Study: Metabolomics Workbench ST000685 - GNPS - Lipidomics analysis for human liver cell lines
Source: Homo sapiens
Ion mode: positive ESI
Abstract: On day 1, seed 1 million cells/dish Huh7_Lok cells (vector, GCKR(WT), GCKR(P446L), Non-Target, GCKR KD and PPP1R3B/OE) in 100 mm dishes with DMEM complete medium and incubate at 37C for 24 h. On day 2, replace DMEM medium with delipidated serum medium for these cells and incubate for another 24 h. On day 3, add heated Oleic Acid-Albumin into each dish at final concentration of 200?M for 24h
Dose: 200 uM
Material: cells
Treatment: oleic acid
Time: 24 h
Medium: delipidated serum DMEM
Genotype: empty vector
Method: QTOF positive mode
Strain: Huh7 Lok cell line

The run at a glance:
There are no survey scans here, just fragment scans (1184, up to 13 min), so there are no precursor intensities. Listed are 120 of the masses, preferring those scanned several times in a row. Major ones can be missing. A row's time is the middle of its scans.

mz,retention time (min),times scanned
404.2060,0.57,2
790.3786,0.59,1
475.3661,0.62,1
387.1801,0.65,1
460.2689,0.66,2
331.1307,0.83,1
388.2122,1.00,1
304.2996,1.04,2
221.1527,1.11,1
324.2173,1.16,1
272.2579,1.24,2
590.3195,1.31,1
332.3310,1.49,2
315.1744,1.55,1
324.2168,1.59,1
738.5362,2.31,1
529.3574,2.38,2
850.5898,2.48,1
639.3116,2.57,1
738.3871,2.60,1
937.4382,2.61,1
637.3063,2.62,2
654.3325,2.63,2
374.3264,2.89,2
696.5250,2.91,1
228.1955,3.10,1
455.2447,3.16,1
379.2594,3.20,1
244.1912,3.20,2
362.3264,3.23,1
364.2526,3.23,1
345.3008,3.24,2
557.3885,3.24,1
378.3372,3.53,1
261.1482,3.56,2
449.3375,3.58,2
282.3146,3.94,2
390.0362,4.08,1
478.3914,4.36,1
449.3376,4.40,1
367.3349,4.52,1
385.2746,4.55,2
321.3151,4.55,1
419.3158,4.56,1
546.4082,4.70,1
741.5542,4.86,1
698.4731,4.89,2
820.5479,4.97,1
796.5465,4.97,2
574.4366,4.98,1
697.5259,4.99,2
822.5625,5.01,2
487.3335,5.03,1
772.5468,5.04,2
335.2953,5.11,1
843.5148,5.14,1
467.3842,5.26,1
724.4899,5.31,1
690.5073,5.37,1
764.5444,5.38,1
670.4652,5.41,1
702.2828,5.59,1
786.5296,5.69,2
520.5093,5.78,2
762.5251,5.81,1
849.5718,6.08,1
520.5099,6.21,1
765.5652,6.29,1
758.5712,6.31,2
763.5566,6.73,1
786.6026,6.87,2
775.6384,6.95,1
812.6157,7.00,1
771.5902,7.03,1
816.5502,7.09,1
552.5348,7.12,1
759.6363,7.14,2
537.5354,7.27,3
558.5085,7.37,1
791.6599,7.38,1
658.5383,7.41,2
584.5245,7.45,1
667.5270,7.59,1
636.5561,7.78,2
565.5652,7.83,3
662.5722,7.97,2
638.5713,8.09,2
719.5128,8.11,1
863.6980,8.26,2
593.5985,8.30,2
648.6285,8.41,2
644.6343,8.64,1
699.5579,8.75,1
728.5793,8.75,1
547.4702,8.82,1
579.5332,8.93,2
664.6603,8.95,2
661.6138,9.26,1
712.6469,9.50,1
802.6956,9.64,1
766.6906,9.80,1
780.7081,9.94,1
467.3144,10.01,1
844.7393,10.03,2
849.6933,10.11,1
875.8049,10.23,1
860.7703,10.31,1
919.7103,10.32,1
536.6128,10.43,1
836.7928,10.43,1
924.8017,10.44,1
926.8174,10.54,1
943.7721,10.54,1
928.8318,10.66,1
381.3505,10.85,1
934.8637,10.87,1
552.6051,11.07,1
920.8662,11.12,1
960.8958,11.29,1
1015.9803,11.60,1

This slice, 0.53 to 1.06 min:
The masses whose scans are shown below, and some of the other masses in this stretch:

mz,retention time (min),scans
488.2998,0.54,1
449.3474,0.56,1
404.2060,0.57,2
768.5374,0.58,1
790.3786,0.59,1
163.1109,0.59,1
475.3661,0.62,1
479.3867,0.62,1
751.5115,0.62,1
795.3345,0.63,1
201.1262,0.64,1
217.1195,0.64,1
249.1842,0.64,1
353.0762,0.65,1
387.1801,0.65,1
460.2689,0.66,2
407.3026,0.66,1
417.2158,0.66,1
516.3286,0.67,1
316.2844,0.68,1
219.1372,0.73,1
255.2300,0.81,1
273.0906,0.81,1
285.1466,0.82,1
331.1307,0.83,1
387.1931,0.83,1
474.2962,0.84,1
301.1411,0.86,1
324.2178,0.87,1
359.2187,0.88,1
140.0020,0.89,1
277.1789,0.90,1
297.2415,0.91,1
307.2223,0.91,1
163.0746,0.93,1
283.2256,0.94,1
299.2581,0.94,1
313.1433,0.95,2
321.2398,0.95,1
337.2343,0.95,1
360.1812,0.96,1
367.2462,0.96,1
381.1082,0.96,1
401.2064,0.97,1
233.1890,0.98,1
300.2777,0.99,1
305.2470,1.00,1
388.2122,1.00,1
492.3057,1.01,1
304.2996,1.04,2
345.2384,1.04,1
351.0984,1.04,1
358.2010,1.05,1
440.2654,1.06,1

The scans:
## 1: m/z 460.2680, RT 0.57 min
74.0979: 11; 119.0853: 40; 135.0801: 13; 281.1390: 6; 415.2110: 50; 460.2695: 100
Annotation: Tentative composition C26H38NO6+. Estimated probability 0.59.

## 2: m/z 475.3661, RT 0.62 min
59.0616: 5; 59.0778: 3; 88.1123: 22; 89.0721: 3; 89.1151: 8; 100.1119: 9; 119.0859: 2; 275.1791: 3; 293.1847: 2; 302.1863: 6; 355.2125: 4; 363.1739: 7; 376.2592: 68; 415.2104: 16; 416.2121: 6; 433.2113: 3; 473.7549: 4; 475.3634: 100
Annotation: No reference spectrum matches. No confident formula. By mass alone: 100.1119 C6H14N+, 88.1123 C5H14N+.

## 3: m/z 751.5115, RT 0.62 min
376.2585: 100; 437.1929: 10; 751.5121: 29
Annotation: [2M+H]+ of C21H33N3O3; best candidate, uncertain: CC(C)(C)C(=O)Nc1cc(NC(=O)C(C)(C)C)cc(NC(=O)C(C)(C)C)c1. This ion alone may not settle the call. Estimated probability 0.57.

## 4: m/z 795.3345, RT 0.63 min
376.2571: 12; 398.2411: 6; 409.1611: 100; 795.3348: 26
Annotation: Likely formula C22H26O6 ([2M+Na]+, ion C44H52NaO12+). This ion alone may not settle the call. Estimated probability 0.73.

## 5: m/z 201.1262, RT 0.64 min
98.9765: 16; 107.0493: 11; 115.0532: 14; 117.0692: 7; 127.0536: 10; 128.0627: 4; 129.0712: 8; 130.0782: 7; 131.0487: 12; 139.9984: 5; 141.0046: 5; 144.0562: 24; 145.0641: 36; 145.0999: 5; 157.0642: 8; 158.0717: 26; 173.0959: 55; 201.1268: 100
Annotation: Likely formula C14H16O ([M+H]+, ion C14H17O+). Estimated probability 0.72.

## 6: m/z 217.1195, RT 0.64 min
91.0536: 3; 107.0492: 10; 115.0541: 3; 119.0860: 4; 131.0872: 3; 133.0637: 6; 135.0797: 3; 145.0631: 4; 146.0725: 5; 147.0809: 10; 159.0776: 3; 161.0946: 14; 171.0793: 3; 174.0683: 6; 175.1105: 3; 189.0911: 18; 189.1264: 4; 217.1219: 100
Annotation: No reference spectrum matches. No confident formula. By mass alone: 119.0860 C9H11+, 107.0492 C7H7O+, 91.0536 C7H7+.

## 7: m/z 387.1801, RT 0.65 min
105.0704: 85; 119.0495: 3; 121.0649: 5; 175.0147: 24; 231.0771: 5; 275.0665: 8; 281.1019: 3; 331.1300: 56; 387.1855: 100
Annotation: Appears at about the same time as scan 4, and together they fit one molecule, C22H26O6, as [2M+Na]+ there and [M+H]+ here. Without that clue: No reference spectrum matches. No confident formula. By mass alone: 121.0649 C8H9O+, 105.0704 C8H9+.

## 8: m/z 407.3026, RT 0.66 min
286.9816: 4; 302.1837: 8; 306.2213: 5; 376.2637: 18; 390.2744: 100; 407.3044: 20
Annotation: Tentative composition C22H39N4O3+. A better scan would help confirm this. Estimated probability 0.66.

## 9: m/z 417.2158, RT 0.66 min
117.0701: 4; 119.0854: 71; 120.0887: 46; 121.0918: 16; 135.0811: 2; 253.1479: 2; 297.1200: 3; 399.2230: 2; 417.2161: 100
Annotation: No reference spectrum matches. No confident formula. By mass alone: 119.0854 C9H11+, 117.0701 C9H9+.

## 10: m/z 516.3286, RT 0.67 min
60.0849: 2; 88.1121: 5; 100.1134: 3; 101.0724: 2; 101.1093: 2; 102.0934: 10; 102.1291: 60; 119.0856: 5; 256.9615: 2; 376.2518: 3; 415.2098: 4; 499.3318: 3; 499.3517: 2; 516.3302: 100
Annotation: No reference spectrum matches. No confident formula. By mass alone: 119.0856 C9H11+, 88.1121 C5H14N+.

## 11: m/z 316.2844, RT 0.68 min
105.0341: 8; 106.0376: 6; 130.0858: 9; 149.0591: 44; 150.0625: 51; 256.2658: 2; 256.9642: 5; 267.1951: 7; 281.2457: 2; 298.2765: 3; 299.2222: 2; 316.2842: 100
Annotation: Tentative composition C18H38NO3+.

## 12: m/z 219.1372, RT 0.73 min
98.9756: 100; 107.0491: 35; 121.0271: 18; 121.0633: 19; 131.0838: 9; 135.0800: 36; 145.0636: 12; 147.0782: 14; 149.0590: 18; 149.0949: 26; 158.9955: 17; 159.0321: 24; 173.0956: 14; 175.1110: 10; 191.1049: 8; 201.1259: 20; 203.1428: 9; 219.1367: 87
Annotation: Likely formula C14H18O2 ([M+H]+, ion C14H19O2+).

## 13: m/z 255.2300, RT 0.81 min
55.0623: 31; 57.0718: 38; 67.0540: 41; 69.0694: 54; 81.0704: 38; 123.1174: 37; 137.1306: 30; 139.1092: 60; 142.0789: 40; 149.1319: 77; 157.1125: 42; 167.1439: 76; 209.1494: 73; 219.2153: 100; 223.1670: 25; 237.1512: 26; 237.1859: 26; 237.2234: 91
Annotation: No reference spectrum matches. No confident formula. By mass alone: 69.0694 C5H9+, 67.0540 C5H7+.

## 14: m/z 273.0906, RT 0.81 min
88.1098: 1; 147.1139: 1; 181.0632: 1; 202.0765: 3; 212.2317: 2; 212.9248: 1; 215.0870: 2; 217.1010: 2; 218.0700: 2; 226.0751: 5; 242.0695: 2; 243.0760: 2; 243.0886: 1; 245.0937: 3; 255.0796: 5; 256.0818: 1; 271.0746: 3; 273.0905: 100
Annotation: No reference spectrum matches. No confident formula. Losses from the precursor: H2O to 255.0796.

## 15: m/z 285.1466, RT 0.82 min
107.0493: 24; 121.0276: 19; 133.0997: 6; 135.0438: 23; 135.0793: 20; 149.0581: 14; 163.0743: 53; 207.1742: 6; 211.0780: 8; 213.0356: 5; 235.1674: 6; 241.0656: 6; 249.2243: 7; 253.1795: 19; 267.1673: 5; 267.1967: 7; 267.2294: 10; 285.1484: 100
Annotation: Tentative composition C18H21O3+. A better scan would help confirm this. Estimated probability 0.65.

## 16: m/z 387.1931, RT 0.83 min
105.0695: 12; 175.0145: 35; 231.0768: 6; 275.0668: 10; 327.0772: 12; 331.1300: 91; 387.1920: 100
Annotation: Tentative composition C21H27N2O5+. A better scan would help confirm this. Estimated probability 0.70.

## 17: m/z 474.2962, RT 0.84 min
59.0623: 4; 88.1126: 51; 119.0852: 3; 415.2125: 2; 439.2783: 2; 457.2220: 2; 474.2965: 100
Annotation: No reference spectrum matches. Formula candidates: C24H45NO6P+, score 0.12. By mass alone: 119.0852 C9H11+, 88.1126 C5H14N+.

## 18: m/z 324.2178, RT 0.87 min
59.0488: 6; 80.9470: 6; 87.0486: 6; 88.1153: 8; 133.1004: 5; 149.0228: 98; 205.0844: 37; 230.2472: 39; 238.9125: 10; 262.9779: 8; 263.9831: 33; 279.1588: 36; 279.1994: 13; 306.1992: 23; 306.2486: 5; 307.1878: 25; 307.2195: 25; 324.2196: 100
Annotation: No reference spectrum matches. No confident formula. Losses from the precursor: C2H7N to 279.1588. By mass alone: 133.1004 C10H13+, 59.0488 C3H7O+.

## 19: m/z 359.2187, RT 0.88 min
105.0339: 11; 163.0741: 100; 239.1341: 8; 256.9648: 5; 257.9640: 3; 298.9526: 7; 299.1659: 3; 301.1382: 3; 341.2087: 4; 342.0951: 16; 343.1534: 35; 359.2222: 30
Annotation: Tentative composition C20H32NaO4+. This ion alone may not settle the call. Estimated probability 0.80.

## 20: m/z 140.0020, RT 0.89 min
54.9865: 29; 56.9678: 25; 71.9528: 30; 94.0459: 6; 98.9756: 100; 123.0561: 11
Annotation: Likely inorganic or metal-containing ion. Estimated probability 0.80.

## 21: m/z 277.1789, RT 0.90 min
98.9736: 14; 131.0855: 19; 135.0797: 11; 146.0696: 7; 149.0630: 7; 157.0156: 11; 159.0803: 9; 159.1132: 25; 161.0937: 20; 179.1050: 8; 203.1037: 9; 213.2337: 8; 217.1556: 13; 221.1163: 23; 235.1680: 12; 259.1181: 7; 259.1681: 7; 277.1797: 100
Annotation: Tentative composition C17H25O3+.

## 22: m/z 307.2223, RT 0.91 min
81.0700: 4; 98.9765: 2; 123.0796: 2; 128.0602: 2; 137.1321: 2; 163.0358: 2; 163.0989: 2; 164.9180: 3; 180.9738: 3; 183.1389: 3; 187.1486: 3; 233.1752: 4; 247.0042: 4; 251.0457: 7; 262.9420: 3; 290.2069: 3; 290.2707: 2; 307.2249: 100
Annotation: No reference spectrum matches. No confident formula. By mass alone: 137.1321 C10H17+, 81.0700 C6H9+.

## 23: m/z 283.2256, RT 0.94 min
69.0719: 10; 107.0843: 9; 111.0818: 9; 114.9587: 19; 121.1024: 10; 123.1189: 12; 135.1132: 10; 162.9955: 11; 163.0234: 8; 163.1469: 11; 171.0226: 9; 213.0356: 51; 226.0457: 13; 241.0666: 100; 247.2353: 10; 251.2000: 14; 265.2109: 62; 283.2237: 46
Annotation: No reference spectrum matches. No confident formula. Losses from the precursor: CH4O to 251.2000.

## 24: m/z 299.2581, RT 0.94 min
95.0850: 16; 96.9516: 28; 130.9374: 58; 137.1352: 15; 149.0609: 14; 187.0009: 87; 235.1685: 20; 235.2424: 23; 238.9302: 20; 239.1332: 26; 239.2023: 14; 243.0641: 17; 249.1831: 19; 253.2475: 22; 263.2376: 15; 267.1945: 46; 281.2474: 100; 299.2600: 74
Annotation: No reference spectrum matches. No confident formula. Losses from the precursor: H2O to 281.2474, 2 H2O to 263.2376, CH2O2 + H2O to 235.2424. By mass alone: 95.0850 C7H11+.

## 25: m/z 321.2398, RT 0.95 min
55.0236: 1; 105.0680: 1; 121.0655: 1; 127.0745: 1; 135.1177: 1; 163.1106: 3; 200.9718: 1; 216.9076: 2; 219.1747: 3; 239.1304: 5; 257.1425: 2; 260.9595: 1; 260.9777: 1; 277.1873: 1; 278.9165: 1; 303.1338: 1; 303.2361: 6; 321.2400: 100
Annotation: The ion is C18H34NaO3+. This ion alone may not settle the call.

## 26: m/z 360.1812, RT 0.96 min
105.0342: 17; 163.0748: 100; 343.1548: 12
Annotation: Fragment formulas: 163.0748 C10H11O2+, 105.0342 C7H5O+. [M+NH4]+ of C20H22O5; a weak lead is Di(propylene glycol) dibenzoate, CC(COCC(C)OC(=O)c1ccccc1)OC(=O)c1ccccc1 or something close to it. Estimated probability 0.64.
Ranked candidates for C20H22O5 [M+NH4]+:
  Di(propylene glycol) dibenzoate, CC(COCC(C)OC(=O)c1ccccc1)OC(=O)c1ccccc1, p=29%
  2-(2-benzoyloxypropoxy)propyl benzoate, CC(COC(=O)c1ccccc1)OCC(C)OC(=O)c1ccccc1, p=10%
  2-(1-benzoyloxypropan-2-yloxy)propyl benzoate, CC(COC(=O)c1ccccc1)OC(C)COC(=O)c1ccccc1, p=8%
  3-(3-benzoyloxypropoxy)propyl benzoate, O=C(OCCCOCCCOC(=O)c1ccccc1)c1ccccc1, p=7%
  something else, p=46%

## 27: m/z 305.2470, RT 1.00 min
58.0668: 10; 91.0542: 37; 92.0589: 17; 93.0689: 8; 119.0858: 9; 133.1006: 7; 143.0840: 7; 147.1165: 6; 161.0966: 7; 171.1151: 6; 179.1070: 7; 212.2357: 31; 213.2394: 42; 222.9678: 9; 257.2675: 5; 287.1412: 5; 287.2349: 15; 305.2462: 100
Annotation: The ion is C20H33O2+.

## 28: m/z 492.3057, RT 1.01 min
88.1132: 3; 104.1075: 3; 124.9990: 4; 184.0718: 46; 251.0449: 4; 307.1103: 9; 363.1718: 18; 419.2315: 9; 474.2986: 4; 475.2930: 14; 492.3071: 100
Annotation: Level 3: LPC 16:2 | C24H46NO7P | [M+H]+. Double-bond position and branching are not determined.

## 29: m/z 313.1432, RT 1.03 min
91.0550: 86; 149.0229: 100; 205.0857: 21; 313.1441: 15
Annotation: The ion is C19H21O4+. Estimated probability 1.00. Class: Benzene and substituted derivatives.

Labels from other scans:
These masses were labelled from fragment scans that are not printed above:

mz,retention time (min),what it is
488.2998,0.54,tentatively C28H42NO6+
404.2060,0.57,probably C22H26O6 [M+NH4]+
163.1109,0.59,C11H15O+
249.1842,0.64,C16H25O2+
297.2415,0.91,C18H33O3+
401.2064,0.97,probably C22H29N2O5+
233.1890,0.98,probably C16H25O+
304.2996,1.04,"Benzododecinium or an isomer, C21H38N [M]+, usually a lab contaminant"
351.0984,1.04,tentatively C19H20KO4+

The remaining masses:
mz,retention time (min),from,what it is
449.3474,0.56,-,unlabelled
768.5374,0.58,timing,"probably [2M+NH4]+ of the molecule that gives 751.5115 (C21H33N3O3), usually a lab contaminant"
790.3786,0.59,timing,probably [2M+NH4]+ of the molecule that gives 404.2060 (C22H26O6)
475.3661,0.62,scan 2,unlabelled
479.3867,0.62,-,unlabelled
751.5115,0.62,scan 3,"tentatively CC(C)(C)C(=O)Nc1cc(NC(=O)C(C)(C)C)cc(NC(=O)C(C)(C)C)c1, C21H33N3O3 [2M+H]+, usually a lab contaminant"
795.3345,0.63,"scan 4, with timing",probably [2M+Na]+ of the molecule that gives 404.2060 (C22H26O6)
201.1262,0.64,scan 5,probably C14H16O [M+H]+
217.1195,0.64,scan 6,unlabelled
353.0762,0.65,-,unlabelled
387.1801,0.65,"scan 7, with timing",probably [M+H]+ of the molecule that gives 404.2060 (C22H26O6)
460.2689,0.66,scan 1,tentatively C26H38NO6+
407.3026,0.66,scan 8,tentatively C22H39N4O3+
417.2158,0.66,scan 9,unlabelled
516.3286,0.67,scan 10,unlabelled
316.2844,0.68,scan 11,tentatively C18H38NO3+
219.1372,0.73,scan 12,probably C14H18O2 [M+H]+
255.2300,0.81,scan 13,unlabelled
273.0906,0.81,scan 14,unlabelled
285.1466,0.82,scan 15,tentatively C18H21O3+
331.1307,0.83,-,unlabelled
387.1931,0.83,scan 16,tentatively C21H27N2O5+
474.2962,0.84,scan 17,unlabelled
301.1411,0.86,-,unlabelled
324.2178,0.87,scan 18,unlabelled
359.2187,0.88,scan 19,tentatively C20H32NaO4+
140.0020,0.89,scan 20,probably an inorganic or metal-containing ion
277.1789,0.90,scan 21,tentatively C17H25O3+
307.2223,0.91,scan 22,unlabelled
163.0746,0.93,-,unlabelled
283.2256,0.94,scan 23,unlabelled
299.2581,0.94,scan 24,unlabelled
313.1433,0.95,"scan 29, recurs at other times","C19H21O4+ (perhaps background, or a peak's tail)"
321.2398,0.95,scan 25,probably C18H34NaO3+
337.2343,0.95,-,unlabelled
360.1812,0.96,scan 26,"tentatively Di(propylene glycol) dibenzoate or an isomer, C20H22O5 [M+NH4]+, usually a lab contaminant"
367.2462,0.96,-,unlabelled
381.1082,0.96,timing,"probably [M+K]+ of the molecule that gives 360.1812 (tentatively Di(propylene glycol) dibenzoate or an isomer), usually a lab contaminant"
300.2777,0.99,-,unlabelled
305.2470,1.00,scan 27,probably C20H33O2+
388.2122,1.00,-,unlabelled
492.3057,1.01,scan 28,"LPC 16:2, C24H46NO7P [M+H]+"
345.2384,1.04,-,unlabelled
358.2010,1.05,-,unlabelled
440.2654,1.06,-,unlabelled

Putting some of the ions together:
- At 0.57 min, 4 masses probably come from one molecule, C22H26O6: 404.2060 [M+NH4]+, 387.1801 [M+H]+, 795.3345 [2M+Na]+ and 790.3786 [2M+NH4]+.
- At 0.62 min, 2 masses probably come from one molecule, tentatively CC(C)(C)C(=O)Nc1cc(NC(=O)C(C)(C)C)cc(NC(=O)C(C)(C)C)c1 (C21H33N3O3), usually a lab contaminant: 751.5115 [2M+H]+ and 768.5374 [2M+NH4]+.
- At 0.96 min, 2 masses probably come from one molecule, tentatively Di(propylene glycol) dibenzoate or an isomer (C20H22O5), usually a lab contaminant: 360.1812 [M+NH4]+ and 381.1082 [M+K]+.